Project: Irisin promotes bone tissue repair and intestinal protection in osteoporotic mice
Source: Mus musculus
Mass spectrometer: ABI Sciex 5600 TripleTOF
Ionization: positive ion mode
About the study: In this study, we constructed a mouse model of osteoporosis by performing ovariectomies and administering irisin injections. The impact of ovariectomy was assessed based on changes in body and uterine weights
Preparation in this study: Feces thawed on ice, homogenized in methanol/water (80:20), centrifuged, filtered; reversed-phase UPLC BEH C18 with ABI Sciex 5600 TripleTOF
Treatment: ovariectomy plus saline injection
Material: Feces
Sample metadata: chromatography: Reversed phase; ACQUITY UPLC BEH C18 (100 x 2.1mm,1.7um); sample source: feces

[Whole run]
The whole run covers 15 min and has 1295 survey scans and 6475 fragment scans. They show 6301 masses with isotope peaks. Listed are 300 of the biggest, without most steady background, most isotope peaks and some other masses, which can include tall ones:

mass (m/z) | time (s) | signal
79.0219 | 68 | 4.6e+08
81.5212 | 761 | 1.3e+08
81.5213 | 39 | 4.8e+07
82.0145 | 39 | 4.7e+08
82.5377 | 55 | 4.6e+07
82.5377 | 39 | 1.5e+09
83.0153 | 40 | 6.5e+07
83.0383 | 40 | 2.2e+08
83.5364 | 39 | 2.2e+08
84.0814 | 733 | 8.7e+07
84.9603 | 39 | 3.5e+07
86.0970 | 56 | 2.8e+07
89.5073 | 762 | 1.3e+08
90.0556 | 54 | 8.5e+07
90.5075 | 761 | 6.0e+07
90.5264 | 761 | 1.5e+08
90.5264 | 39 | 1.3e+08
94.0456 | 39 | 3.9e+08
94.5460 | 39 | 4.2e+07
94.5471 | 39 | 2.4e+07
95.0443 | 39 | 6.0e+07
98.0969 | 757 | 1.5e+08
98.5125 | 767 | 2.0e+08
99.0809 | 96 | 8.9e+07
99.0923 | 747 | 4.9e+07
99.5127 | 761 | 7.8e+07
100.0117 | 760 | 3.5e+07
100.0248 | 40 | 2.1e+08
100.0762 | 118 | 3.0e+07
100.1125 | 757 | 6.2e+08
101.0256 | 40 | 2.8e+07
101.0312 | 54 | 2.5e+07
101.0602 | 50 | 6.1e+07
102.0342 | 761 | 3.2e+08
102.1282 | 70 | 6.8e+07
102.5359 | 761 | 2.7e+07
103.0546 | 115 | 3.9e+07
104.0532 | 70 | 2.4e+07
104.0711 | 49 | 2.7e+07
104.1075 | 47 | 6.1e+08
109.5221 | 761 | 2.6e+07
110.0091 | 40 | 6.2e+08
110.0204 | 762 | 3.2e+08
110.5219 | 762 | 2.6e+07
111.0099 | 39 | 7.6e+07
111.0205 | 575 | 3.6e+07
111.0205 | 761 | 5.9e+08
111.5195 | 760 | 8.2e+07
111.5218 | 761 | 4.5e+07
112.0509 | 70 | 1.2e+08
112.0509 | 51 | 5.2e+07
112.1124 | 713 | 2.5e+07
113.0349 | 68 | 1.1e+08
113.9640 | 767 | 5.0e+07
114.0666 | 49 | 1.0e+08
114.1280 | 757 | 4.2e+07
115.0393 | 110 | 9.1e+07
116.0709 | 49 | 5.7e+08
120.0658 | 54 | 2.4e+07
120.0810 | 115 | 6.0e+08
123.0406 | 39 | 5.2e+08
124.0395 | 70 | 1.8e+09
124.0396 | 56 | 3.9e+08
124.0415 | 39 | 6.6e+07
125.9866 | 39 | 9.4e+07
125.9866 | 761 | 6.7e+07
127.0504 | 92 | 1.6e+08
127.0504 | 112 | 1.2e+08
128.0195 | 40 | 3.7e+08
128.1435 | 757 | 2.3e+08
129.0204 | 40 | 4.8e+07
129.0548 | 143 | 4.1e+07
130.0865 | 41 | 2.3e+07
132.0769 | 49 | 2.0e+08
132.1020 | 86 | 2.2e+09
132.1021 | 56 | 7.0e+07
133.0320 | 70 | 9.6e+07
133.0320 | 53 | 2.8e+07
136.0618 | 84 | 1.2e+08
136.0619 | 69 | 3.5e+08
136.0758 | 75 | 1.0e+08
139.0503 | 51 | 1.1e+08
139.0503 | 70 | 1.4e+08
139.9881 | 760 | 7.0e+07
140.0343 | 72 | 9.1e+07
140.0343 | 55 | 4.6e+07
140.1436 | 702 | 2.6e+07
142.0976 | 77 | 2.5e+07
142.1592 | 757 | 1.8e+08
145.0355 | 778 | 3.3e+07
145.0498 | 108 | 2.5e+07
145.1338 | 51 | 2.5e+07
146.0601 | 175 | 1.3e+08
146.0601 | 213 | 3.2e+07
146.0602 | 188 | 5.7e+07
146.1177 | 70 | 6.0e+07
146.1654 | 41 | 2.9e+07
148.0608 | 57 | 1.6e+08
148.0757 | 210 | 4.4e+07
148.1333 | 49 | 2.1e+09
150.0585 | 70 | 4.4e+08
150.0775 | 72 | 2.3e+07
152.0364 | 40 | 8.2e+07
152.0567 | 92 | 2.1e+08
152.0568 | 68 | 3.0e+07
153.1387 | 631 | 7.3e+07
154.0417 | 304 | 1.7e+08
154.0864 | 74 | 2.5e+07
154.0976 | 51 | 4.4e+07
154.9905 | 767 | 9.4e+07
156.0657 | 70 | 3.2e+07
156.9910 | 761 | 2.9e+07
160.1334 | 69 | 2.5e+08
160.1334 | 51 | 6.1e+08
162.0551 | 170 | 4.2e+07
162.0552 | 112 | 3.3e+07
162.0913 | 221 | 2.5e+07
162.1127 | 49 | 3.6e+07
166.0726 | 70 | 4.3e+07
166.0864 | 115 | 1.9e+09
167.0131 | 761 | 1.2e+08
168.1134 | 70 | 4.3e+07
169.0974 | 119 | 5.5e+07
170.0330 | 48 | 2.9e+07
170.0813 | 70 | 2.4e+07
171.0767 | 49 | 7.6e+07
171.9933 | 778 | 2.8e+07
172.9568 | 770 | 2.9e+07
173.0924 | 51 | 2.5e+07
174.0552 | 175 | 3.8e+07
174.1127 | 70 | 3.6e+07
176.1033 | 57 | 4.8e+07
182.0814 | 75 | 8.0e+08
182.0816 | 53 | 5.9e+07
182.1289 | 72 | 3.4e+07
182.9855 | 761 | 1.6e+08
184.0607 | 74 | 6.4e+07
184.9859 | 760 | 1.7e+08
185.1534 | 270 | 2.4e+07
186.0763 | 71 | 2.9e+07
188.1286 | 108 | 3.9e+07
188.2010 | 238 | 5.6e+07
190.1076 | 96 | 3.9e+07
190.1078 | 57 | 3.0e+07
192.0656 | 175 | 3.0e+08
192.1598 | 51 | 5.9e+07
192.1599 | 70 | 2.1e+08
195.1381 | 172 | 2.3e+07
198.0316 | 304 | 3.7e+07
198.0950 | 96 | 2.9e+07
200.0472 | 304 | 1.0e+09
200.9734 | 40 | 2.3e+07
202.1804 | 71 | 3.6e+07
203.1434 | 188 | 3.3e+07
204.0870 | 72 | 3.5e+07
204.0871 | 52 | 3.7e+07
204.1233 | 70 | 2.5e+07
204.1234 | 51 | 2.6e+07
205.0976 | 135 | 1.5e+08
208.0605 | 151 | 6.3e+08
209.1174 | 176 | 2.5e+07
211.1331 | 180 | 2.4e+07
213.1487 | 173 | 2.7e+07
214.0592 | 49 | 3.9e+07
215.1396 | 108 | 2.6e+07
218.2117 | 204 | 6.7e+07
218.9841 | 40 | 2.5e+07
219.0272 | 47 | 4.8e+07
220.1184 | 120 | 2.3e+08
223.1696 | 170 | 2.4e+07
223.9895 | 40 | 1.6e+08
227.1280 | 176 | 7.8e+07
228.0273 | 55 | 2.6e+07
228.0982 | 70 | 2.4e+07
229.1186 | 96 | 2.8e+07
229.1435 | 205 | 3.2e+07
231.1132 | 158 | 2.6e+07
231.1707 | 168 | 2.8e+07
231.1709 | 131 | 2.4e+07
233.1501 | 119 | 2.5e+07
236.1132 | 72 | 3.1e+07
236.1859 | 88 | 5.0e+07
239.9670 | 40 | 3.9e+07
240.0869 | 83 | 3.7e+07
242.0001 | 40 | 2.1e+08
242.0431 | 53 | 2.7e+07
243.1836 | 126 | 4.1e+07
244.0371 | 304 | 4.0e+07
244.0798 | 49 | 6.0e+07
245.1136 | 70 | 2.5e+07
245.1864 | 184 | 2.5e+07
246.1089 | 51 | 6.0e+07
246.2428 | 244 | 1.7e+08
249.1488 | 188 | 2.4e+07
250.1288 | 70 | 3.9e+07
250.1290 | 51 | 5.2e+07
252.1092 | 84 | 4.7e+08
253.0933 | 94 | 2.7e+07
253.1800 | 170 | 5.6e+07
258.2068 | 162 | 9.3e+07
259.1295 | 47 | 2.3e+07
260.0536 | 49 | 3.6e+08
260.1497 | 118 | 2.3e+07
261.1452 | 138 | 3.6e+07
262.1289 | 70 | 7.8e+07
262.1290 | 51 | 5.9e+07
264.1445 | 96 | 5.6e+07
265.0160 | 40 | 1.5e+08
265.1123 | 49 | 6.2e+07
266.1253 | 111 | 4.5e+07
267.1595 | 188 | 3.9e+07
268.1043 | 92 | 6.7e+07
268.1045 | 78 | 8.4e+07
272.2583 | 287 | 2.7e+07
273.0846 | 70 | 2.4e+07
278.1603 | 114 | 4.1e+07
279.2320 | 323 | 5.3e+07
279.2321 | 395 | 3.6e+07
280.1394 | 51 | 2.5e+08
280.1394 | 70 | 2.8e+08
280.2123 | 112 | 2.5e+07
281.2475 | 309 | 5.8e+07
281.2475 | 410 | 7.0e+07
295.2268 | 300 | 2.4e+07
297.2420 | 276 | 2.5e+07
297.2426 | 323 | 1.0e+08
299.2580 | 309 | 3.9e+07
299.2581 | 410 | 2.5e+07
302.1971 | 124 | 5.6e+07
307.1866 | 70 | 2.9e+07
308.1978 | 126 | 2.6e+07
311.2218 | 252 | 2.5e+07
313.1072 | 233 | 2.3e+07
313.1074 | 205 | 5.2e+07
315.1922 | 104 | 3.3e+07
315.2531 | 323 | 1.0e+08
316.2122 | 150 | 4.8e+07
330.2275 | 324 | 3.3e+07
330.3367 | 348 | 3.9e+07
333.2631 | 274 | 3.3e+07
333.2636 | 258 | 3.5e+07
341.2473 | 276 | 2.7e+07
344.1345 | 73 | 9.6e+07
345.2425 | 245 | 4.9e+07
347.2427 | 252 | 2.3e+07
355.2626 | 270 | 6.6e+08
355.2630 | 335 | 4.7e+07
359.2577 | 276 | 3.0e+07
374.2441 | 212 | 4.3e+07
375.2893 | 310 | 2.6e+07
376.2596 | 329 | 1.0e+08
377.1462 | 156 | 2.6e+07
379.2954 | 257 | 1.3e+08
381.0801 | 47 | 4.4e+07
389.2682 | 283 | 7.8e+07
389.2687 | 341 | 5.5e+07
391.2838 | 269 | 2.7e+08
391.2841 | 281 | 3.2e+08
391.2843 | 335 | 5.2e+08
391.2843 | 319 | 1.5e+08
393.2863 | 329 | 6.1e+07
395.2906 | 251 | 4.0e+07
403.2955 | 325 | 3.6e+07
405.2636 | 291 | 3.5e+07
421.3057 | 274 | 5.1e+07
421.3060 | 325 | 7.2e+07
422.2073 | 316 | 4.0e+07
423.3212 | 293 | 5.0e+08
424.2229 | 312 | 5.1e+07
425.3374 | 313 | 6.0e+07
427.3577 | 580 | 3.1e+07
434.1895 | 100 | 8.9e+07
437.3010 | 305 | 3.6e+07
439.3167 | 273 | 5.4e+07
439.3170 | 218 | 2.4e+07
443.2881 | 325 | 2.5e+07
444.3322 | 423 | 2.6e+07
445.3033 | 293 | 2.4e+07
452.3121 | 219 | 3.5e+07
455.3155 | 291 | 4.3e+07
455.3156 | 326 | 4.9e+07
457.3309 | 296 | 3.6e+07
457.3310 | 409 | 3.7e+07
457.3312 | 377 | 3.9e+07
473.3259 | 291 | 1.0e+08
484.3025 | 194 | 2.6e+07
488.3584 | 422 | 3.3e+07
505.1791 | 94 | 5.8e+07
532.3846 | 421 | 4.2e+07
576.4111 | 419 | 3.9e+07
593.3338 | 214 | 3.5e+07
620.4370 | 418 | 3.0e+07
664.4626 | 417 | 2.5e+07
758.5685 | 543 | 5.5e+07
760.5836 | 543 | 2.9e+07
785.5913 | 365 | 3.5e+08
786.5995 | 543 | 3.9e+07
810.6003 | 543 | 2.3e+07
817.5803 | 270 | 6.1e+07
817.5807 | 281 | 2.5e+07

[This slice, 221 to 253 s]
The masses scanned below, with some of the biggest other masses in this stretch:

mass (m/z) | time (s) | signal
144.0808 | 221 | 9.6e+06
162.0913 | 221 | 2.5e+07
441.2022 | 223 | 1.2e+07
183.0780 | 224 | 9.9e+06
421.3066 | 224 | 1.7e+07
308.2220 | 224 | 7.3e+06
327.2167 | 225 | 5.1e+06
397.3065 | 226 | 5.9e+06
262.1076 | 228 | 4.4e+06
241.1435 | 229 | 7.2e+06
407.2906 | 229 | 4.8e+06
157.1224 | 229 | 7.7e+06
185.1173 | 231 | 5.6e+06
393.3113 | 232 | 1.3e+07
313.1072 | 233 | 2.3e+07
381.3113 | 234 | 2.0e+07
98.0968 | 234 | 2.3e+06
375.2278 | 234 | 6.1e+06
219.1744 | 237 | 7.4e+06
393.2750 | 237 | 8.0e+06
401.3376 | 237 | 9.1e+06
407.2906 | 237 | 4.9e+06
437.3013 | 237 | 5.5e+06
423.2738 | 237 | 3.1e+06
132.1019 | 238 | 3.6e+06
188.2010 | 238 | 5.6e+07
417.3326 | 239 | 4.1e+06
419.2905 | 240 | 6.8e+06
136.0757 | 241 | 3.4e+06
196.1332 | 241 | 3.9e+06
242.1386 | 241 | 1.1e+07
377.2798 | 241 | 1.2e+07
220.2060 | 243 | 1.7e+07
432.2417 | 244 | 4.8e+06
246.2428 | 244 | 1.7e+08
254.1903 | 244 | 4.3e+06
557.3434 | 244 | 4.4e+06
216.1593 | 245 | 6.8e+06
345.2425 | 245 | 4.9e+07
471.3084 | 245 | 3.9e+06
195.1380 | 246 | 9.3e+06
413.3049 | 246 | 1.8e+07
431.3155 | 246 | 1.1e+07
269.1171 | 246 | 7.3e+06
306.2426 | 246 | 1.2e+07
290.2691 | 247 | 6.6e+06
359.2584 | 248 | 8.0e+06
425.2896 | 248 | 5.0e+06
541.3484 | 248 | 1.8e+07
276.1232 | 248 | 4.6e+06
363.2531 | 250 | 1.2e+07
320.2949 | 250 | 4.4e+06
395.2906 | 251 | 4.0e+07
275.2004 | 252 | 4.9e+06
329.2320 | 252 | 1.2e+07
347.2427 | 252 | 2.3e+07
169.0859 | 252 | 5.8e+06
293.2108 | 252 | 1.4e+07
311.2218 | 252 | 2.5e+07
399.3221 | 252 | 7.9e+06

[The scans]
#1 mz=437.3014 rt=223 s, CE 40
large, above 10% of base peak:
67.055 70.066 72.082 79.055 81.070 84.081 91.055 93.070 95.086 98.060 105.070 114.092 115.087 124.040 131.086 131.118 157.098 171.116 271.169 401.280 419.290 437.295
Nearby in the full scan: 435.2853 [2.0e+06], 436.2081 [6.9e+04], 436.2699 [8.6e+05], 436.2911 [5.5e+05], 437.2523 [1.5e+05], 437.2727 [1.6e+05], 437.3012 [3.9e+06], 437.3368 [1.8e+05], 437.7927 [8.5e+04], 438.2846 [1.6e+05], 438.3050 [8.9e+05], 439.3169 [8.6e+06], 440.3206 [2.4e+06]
Ion formula probably C24H41N2O5+. Estimated probability 0.62.
Fragment ions:
67.055 C5H7+
70.066 C4H8N+
72.082 C4H10N+
79.055 C6H7+
81.070 C6H9+
84.081 C5H10N+
91.055 C7H7+
93.070 C7H9+
95.086 C7H11+
98.060 C5H8NO+
105.070 C8H9+
114.092 C6H12NO+
115.087 C5H11N2O+
124.040 C6H6NO2+
131.086 C10H11+
131.118 C6H15N2O+
157.098 C7H13N2O2+
401.280 C24H37N2O3+
419.290 C24H39N2O4+

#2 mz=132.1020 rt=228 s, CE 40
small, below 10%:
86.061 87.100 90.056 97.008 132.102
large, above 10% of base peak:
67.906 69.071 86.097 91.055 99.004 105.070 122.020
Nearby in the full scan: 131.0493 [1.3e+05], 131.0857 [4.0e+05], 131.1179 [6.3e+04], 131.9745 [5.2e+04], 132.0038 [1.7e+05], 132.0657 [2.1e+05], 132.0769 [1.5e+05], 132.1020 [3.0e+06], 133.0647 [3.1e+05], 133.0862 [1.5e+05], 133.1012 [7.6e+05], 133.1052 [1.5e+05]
Ion C6H14NO2+, likely [M+H]+ of C6H13NO2; structure open. Much of the strong signal is not assigned to this ion.

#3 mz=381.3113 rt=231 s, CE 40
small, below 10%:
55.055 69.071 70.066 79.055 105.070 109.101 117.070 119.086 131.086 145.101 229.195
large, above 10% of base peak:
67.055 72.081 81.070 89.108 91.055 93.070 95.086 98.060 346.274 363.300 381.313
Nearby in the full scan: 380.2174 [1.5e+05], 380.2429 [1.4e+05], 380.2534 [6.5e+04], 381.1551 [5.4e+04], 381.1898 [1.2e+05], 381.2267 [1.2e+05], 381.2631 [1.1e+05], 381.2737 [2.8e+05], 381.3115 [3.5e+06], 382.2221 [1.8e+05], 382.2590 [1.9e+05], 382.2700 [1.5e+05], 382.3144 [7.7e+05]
Ion C22H41N2O3+, likely [M+H]+ of C22H40N2O3; structure open. Estimated probability 0.81.
Fragment ions:
55.055 C4H7+
67.055 C5H7+
69.071 C5H9+
70.066 C4H8N+
72.081 C4H10N+
79.055 C6H7+
81.070 C6H9+
89.108 C4H13N2+
91.055 C7H7+
93.070 C7H9+
95.086 C7H11+
98.060 C5H8NO+
105.070 C8H9+
109.101 C8H13+
117.070 C9H9+
119.086 C9H11+
131.086 C10H11+
145.101 C11H13+
346.274 C22H36NO2+
381.313 precursor
Ranked candidates for C22H40N2O3 [M+H]+:
CCCCCC(O)C=CC1CCC(=O)C1CCCCC(=O)NCCCCN (in silico), p=0.11
none of these, p=0.89

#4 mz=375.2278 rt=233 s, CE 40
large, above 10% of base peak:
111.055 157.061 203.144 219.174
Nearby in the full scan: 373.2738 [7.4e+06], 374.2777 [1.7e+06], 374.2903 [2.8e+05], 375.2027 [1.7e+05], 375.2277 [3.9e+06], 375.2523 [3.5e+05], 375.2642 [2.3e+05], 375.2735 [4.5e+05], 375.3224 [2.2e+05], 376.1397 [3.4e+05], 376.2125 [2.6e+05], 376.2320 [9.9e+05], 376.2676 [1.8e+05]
Ion formula probably C24H32NaO2+. This ion alone may not settle the call. Estimated probability 0.70.
Fragment ions:
203.144 C14H19O+
219.174 C15H23O+

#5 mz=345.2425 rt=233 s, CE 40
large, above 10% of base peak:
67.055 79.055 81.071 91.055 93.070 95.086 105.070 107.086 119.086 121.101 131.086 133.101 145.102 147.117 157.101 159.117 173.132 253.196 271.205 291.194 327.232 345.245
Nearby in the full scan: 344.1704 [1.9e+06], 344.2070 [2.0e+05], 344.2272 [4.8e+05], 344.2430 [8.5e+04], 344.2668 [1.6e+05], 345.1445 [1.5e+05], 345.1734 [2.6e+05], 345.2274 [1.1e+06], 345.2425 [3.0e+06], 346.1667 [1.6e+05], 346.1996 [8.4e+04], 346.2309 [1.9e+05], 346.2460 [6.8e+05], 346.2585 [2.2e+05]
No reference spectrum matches. No formula scored well. Precursor loses H2O to 327.232. Small ions: 173.132 C13H17+, 157.101 C12H13+, 147.117 C11H15+, 145.102 C11H13+, 133.101 C10H13+, 131.086 C10H11+, 121.101 C9H13+, 119.086 C9H11+, 107.086 C8H11+, 105.070 C8H9+, 95.086 C7H11+, 93.070 C7H9+, 91.055 C7H7+, 81.071 C6H9+, 79.055 C6H7+, 67.055 C5H7+. Commonly read as 91.055 (benzyl or tropylium), though other structures fit.

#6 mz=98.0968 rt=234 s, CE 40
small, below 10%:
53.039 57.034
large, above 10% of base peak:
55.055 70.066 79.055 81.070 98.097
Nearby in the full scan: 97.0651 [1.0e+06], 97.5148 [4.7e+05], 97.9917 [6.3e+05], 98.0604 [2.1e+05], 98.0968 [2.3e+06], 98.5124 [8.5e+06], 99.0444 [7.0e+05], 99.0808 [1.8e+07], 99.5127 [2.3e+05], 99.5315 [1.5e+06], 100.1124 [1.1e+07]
The ion is C6H12N+. Estimated probability 0.99.
Fragment ions:
53.039 C4H5+
55.055 C4H7+
70.066 C4H8N+
81.070 C6H9+
98.097 precursor

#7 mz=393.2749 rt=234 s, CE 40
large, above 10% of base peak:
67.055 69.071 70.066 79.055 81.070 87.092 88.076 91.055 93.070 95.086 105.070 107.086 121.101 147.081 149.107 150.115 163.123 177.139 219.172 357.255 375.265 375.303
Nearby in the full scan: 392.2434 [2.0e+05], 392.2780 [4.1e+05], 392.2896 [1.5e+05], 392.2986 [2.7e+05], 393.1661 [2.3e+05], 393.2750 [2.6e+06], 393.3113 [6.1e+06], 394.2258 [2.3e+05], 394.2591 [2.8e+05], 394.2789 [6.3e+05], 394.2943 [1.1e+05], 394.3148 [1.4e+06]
The ion is C22H37N2O4+. Estimated probability 0.99.
Fragment ions:
67.055 C5H7+
69.071 C5H9+
70.066 C4H8N+
79.055 C6H7+
81.070 C6H9+
87.092 C4H11N2+
88.076 C4H10NO+
91.055 C7H7+
93.070 C7H9+
95.086 C7H11+
105.070 C8H9+
107.086 C8H11+
121.101 C9H13+
147.081 C10H11O+
149.107 C9H13N2+
150.115 C9H14N2+•
163.123 C10H15N2+
177.139 C11H17N2+
357.255 C22H33N2O2+
375.265 C22H35N2O3+

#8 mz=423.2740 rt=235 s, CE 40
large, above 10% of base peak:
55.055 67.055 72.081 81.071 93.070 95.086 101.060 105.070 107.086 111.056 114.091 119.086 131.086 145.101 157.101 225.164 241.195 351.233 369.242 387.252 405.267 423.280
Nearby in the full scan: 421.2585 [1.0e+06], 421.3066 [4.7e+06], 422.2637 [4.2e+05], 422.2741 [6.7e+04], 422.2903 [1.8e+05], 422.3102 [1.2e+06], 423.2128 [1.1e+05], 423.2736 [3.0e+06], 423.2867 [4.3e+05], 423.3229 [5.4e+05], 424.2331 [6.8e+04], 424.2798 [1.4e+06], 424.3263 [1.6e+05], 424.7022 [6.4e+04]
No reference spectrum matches. No formula scored well. Precursor loses 3 H2O to 369.242. Small ions: 157.101 C12H13+, 145.101 C11H13+, 131.086 C10H11+, 119.086 C9H11+, 111.056 C5H7N2O+, 107.086 C8H11+, 105.070 C8H9+, 101.060 C5H9O2+, 95.086 C7H11+, 93.070 C7H9+, 81.071 C6H9+, 72.081 C4H10N+, 67.055 C5H7+, 55.055 C4H7+.

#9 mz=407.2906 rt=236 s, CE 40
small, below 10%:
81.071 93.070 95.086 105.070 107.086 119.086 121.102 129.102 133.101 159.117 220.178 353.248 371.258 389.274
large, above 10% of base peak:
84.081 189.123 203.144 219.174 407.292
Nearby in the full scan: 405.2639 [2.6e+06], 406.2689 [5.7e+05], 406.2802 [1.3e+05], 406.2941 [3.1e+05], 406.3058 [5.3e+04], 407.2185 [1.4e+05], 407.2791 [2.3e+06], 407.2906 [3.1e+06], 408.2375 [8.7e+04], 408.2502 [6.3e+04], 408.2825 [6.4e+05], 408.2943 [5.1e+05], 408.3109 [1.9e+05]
Ion C23H39N2O4+, likely [M+H]+ of C23H38N2O4; structure open. Estimated probability 0.96.
Fragment ions:
81.071 C6H9+
84.081 C5H10N+
93.070 C7H9+
95.086 C7H11+
105.070 C8H9+
107.086 C8H11+
119.086 C9H11+
121.102 C9H13+
129.102 C6H13N2O+
133.101 C10H13+
159.117 C12H15+
203.144 C14H19O+
219.174 C15H23O+
407.292 precursor

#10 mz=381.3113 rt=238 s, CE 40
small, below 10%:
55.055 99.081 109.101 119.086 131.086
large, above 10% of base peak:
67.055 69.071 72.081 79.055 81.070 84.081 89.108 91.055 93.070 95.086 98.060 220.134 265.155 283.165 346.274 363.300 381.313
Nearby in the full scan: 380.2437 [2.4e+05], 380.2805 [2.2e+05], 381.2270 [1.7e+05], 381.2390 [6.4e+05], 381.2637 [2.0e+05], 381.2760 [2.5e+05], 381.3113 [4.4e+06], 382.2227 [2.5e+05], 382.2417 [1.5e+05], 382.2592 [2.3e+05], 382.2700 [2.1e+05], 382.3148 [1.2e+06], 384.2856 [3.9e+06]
Ion C22H41N2O3+, likely [M+H]+ of C22H40N2O3; structure open. Estimated probability 0.79.
Fragment ions:
55.055 C4H7+
67.055 C5H7+
69.071 C5H9+
72.081 C4H10N+
79.055 C6H7+
81.070 C6H9+
84.081 C5H10N+
89.108 C4H13N2+
91.055 C7H7+
93.070 C7H9+
95.086 C7H11+
98.060 C5H8NO+
99.081 C6H11O+
109.101 C8H13+
119.086 C9H11+
131.086 C10H11+
381.313 precursor
Ranked candidates for C22H40N2O3 [M+H]+:
CCCCCC(O)C=CC1CCC(=O)C1CCCCC(=O)NCCCCN (in silico), p=0.11
none of these, p=0.89

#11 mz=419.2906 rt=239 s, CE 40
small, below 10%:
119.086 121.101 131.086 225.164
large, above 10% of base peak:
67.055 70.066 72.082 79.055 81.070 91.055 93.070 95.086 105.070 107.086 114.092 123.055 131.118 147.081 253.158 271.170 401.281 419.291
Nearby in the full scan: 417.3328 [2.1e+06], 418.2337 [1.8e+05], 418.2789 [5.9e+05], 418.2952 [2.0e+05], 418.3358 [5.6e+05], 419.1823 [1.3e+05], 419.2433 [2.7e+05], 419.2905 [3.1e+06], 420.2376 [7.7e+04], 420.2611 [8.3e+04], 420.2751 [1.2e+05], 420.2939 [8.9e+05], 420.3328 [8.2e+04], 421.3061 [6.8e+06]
This mass peaks at the same time as that of scan 1, whose fragments include this mass, so it may be a piece broken off in the ion source. Going by this scan only: Ion formula probably C22H40N2NaO4+. This ion alone may not settle the call. Estimated probability 0.53.
Fragment ions:
67.055 C5H7+
70.066 C4H8N+
72.082 C4H10N+
79.055 C6H7+
81.070 C6H9+
91.055 C7H7+
93.070 C7H9+
95.086 C7H11+
105.070 C8H9+
107.086 C8H11+
114.092 C6H12NO+
119.086 C9H11+
121.101 C9H13+
123.055 C6H7N2O+
131.086 C10H11+
131.118 C6H15N2O+
147.081 C10H11O+
225.164 C17H21+
401.281 C22H38N2NaO3+
419.291 precursor

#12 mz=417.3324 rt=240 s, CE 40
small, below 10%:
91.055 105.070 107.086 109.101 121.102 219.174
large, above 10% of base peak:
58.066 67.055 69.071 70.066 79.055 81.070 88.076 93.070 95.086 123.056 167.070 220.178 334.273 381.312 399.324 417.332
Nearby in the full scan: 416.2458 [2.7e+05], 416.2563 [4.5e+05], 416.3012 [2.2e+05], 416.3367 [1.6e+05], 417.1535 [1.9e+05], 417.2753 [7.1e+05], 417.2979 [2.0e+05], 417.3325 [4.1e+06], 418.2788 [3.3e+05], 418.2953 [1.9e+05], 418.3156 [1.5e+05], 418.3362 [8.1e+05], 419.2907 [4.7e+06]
Ion formula probably C22H45N2O5+. This ion alone may not settle the call. Estimated probability 0.82.
Fragment ions:
58.066 C3H8N+
67.055 C5H7+
69.071 C5H9+
70.066 C4H8N+
79.055 C6H7+
81.070 C6H9+
88.076 C4H10NO+
91.055 C7H7+
93.070 C7H9+
95.086 C7H11+
105.070 C8H9+
107.086 C8H11+
109.101 C8H13+
121.102 C9H13+
123.056 C6H7N2O+
167.070 C9H11O3+
219.174 C15H23O+
381.312 C22H41N2O3+
399.324 C22H43N2O4+
417.332 precursor

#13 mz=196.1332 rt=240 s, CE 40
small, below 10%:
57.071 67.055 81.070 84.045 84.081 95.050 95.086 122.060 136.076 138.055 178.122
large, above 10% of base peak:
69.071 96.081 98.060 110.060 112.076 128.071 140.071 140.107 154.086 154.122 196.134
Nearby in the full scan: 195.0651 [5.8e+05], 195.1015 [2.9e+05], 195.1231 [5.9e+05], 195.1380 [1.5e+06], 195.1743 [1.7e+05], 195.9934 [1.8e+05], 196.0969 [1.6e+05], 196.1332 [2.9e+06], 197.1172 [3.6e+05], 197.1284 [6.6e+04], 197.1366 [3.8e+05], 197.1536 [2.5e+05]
The ion is C11H18NO2+. Estimated probability 0.98.
Fragment ions:
57.071 C4H9+
67.055 C5H7+
69.071 C5H9+
81.070 C6H9+
84.045 C4H6NO+
84.081 C5H10N+
95.050 C6H7O+
95.086 C7H11+
96.081 C6H10N+
98.060 C5H8NO+
110.060 C6H8NO+
112.076 C6H10NO+
122.060 C7H8NO+
128.071 C6H10NO2+
136.076 C8H10NO+
138.055 C7H8NO2+
140.071 C7H10NO2+
140.107 C8H14NO+
154.086 C8H12NO2+
154.122 C9H16NO+
196.134 precursor

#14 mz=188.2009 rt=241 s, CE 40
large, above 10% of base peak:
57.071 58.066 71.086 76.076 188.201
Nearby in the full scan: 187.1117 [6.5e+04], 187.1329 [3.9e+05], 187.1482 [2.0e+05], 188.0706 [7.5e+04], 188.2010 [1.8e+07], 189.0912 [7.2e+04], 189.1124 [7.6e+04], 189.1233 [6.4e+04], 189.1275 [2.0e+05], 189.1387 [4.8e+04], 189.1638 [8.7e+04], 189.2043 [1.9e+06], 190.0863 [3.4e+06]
Ion C11H26NO+, likely [M+H]+ of C11H25NO; structure open. Estimated probability 1.00.
Fragment ions:
57.071 C4H9+
58.066 C3H8N+
71.086 C5H11+
76.076 C3H10NO+
188.201 precursor

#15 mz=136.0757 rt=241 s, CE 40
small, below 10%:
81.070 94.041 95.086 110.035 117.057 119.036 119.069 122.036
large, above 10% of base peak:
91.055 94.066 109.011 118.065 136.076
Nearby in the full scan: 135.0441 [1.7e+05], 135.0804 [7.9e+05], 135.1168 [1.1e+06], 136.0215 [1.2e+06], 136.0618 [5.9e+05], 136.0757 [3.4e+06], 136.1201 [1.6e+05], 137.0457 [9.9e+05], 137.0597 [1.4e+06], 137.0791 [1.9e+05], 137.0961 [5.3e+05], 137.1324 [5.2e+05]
Elutes with scan 13, whose fragments include this mass, so it may be a piece formed before the scan. From this scan alone: The ion is C8H10NO+. Estimated probability 1.00.
Fragment ions:
81.070 C6H9+
91.055 C7H7+
94.066 C6H8N+
118.065 C8H8N+
136.076 precursor

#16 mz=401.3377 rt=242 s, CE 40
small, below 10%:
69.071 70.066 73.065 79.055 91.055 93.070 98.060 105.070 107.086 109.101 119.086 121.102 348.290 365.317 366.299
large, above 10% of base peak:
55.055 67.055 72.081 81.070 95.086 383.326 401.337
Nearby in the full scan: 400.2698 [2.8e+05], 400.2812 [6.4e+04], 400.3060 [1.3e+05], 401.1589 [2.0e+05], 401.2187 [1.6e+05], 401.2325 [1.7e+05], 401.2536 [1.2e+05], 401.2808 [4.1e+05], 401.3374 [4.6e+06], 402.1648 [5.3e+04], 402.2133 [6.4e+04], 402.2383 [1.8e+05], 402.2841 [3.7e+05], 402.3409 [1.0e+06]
Ion C22H45N2O4+, likely [M+H]+ of C22H44N2O4; structure open. Estimated probability 0.94.
Fragment ions:
55.055 C4H7+
67.055 C5H7+
69.071 C5H9+
70.066 C4H8N+
72.081 C4H10N+
73.065 C4H9O+
79.055 C6H7+
81.070 C6H9+
91.055 C7H7+
93.070 C7H9+
95.086 C7H11+
98.060 C5H8NO+
105.070 C8H9+
107.086 C8H11+
109.101 C8H13+
119.086 C9H11+
121.102 C9H13+
348.290 C22H38NO2+
365.317 C22H41N2O2+
401.337 precursor

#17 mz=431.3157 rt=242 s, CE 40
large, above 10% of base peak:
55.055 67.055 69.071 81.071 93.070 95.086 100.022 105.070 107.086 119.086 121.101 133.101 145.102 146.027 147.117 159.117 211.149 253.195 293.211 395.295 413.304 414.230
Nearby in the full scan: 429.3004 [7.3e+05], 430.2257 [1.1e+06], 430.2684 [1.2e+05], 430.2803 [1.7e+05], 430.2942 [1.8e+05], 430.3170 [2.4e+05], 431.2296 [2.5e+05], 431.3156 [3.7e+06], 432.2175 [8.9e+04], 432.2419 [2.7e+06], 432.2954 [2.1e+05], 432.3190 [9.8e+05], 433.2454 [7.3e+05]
The ion is C27H43O4+. Estimated probability 1.00.
Fragment ions:
55.055 C4H7+
67.055 C5H7+
69.071 C5H9+
81.071 C6H9+
93.070 C7H9+
95.086 C7H11+
105.070 C8H9+
107.086 C8H11+
119.086 C9H11+
121.101 C9H13+
133.101 C10H13+
145.102 C11H13+
147.117 C11H15+
159.117 C12H15+
211.149 C16H19+
395.295 C27H39O2+

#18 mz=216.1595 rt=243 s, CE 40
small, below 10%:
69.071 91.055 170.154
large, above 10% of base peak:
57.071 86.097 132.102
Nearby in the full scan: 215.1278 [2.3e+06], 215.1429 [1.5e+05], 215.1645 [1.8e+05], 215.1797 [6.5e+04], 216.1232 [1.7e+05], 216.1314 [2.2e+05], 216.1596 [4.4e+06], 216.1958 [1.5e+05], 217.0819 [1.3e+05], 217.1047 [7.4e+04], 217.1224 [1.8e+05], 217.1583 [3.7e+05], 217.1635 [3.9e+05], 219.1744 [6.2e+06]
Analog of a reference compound (CCCCC(=O)NC(CCC)C(=O)O); mass difference +14.0157, +CH2. Likely C11H21NO3, observed as [M+H]+. Most simply one more CH2 (methylated form or homolog), position undetermined. The link is tentative.
Fragment ions:
57.071 C4H9+
69.071 C5H9+
86.097 C5H12N+
91.055 C7H7+
132.102 C6H14NO2+
170.154 C10H20NO+

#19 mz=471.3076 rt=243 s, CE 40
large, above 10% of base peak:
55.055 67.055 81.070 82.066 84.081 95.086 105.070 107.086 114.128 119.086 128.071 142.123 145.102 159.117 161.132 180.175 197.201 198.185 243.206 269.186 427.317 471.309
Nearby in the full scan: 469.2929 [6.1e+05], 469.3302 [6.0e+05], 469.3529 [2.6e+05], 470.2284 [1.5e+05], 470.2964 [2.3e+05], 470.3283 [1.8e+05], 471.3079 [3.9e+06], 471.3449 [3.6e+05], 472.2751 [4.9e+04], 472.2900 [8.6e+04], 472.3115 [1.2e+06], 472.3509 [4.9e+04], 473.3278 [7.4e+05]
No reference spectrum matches. No formula scored well. Small ions: 145.102 C11H13+, 119.086 C9H11+, 114.128 C7H16N+, 107.086 C8H11+, 105.070 C8H9+, 95.086 C7H11+, 84.081 C5H10N+, 82.066 C5H8N+, 81.070 C6H9+, 67.055 C5H7+, 55.055 C4H7+. Commonly read as 84.081 (lysine or pipecolate immonium), though other structures fit.

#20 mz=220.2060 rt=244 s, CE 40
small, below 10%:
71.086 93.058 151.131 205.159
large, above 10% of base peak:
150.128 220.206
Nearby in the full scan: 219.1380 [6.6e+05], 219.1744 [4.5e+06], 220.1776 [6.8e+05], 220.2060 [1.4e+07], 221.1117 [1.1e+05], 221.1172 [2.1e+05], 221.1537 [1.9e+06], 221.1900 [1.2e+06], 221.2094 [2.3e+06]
The ion is C15H26N+. Estimated probability 0.99.
Fragment ions:
71.086 C5H11+
150.128 C10H16N+
220.206 precursor

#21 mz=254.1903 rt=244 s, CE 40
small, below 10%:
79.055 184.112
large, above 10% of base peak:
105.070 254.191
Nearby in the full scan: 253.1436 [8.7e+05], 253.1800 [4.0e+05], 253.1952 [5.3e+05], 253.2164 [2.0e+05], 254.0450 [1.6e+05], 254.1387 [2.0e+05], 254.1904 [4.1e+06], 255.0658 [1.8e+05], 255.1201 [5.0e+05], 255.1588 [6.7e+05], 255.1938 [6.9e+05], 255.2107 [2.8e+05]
The ion is C18H24N+. Estimated probability 0.99.
Fragment ions:
79.055 C6H7+
105.070 C8H9+
254.191 precursor

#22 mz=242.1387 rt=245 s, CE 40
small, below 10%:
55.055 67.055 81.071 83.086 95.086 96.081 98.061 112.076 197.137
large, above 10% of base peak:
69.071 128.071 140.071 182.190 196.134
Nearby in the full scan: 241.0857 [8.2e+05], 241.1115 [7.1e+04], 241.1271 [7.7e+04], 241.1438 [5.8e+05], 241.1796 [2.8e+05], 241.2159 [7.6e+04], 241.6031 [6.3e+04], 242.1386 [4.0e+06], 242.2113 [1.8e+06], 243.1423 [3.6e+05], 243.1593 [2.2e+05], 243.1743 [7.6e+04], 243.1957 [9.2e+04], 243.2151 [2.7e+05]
Ion C12H20NO4+, likely [M+H]+ of C12H19NO4; structure open. Estimated probability 0.90. Likely class: Carboxylic acids and derivatives.
Fragment ions:
55.055 C4H7+
67.055 C5H7+
69.071 C5H9+
81.071 C6H9+
83.086 C6H11+
95.086 C7H11+
96.081 C6H10N+
98.061 C5H8NO+
112.076 C6H10NO+
128.071 C6H10NO2+
140.071 C7H10NO2+
196.134 C11H18NO2+
Ranked candidates for C12H19NO4 [M+H]+:
2-(3-ethyl-4-hydroxy-5-oxo-2H-pyrrol-1-yl)hexanoic acid, CCCCC(C(=O)O)N1CC(CC)=C(O)C1=O, p=0.05
4-methyl-2-(4-methyl-2,6-dioxopiperidin-1-yl)pentanoic acid, CC(C)CC(C(=O)O)N1C(=O)CC(C)CC1=O, p=0.05
2-(2,7-dioxoazepan-1-yl)-3-methylpentanoic acid, CCC(C)C(C(=O)O)N1C(=O)CCCCC1=O, p=0.04
CC(=O)C1CCC(=O)N1C(CC(C)C)C(=O)O (in silico), p=0.04
none of these, p=0.82

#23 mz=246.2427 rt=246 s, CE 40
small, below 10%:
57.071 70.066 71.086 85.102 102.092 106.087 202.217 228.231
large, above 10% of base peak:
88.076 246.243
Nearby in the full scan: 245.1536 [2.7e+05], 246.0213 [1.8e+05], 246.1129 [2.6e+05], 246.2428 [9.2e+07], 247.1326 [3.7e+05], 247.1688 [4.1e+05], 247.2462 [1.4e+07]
The ion is C14H32NO2+. Estimated probability 1.00.
Fragment ions:
57.071 C4H9+
71.086 C5H11+
85.102 C6H13+
202.217 C12H28NO+
246.243 precursor

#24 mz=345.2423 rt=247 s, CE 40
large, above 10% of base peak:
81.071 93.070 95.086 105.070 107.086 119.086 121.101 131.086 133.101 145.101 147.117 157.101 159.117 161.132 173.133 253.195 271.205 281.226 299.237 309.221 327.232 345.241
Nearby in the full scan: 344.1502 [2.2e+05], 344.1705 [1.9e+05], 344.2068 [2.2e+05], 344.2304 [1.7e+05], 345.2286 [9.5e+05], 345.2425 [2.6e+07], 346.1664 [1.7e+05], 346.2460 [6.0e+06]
The ion is C22H33O3+. Estimated probability 1.00.
Fragment ions:
81.071 C6H9+
93.070 C7H9+
95.086 C7H11+
105.070 C8H9+
107.086 C8H11+
119.086 C9H11+
121.101 C9H13+
131.086 C10H11+
133.101 C10H13+
145.101 C11H13+
147.117 C11H15+
157.101 C12H13+
159.117 C12H15+
161.132 C12H17+
173.133 C13H17+
281.226 C21H29+
299.237 C21H31O+
327.232 C22H31O2+
345.241 precursor

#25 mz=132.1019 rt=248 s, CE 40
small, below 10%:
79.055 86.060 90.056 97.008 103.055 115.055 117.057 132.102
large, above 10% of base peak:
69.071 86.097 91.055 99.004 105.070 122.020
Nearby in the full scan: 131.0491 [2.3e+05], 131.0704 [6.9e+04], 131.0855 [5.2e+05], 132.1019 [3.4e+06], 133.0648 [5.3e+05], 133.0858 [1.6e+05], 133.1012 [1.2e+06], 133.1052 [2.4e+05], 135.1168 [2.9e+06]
Ion C6H14NO2+, likely [M+H]+ of C6H13NO2; structure open. Much of the strong signal is not assigned to this ion.

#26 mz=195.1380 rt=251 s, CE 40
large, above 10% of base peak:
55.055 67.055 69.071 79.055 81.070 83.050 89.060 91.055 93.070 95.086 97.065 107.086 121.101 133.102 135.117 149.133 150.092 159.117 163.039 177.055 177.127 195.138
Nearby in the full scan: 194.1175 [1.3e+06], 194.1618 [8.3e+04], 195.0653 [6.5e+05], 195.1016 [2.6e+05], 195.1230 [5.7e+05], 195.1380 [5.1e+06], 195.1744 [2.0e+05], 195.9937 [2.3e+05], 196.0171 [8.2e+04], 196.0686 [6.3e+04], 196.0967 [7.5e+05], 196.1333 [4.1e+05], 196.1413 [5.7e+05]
The ion is C12H19O2+. Estimated probability 1.00.
Fragment ions:
55.055 C4H7+
67.055 C5H7+
69.071 C5H9+
79.055 C6H7+
81.070 C6H9+
83.050 C5H7O+
91.055 C7H7+
93.070 C7H9+
95.086 C7H11+
97.065 C6H9O+
107.086 C8H11+
121.101 C9H13+
133.102 C10H13+
135.117 C10H15+
149.133 C11H17+
159.117 C12H15+
195.138 precursor

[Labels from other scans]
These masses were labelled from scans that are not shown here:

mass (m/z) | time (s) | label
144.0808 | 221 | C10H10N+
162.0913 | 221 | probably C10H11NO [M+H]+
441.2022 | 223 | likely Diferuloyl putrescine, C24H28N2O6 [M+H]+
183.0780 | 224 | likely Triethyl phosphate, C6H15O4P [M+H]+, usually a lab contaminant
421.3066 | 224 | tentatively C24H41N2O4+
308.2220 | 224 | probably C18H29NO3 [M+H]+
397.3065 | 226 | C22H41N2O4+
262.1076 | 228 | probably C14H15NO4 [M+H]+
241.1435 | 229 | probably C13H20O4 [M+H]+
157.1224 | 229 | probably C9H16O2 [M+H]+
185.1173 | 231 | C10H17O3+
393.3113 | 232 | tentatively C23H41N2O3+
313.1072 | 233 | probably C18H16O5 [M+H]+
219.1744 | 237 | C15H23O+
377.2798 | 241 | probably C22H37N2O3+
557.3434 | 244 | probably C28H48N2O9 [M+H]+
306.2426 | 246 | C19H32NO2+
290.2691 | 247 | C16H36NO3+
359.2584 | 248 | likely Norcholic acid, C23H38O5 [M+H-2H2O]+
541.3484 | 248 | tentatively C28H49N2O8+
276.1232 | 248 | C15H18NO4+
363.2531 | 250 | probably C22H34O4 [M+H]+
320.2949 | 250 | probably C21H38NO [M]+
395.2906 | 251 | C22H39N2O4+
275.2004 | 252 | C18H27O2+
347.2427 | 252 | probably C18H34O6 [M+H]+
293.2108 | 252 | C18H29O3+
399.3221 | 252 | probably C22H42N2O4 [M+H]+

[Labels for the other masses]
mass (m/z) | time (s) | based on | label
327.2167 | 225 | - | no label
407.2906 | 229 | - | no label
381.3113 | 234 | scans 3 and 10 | probably C22H40N2O3 [M+H]+
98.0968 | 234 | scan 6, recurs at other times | C6H12N+ (perhaps background, or a peak's tail)
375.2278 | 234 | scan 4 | tentatively C24H32NaO2+
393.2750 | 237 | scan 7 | C22H37N2O4+
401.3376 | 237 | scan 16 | probably C22H44N2O4 [M+H]+
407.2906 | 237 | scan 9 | probably C23H38N2O4 [M+H]+
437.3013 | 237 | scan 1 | tentatively C24H41N2O5+
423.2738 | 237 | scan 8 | no label
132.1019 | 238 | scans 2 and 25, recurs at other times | probably C6H13NO2 [M+H]+ (the spectrum may be mixed) (perhaps background, or a peak's tail)
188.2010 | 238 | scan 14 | probably C11H25NO [M+H]+
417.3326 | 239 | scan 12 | tentatively C22H45N2O5+
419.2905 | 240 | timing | probably an in-source fragment of the molecule that gives 437.3013 (tentatively C24H41N2O5+)
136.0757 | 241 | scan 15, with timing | C8H10NO+, probably an in-source fragment of the molecule that gives 196.1332 (C11H18NO2+)
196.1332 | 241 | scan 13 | C11H18NO2+
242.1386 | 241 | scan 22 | probably C12H19NO4 [M+H]+
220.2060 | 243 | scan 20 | C15H26N+
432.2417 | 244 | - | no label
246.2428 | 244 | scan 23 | C14H32NO2+
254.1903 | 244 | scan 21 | C18H24N+
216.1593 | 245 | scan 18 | probably C11H21NO3 [M+H]+
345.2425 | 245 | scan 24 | C22H33O3+
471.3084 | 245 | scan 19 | no label
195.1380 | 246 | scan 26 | C12H19O2+
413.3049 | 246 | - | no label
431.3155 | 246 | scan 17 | C27H43O4+
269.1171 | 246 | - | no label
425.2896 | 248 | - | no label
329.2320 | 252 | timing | probably [M+H-H2O]+ of the molecule that gives 347.2427 (C18H34O6)
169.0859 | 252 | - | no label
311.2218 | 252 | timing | probably [M+H-2H2O]+ of the molecule that gives 347.2427 (C18H34O6)

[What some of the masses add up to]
- At 252 s, 3 masses probably come from one molecule, C18H34O6: 347.2427 [M+H]+, 329.2320 [M+H-H2O]+ and 311.2218 [M+H-2H2O]+.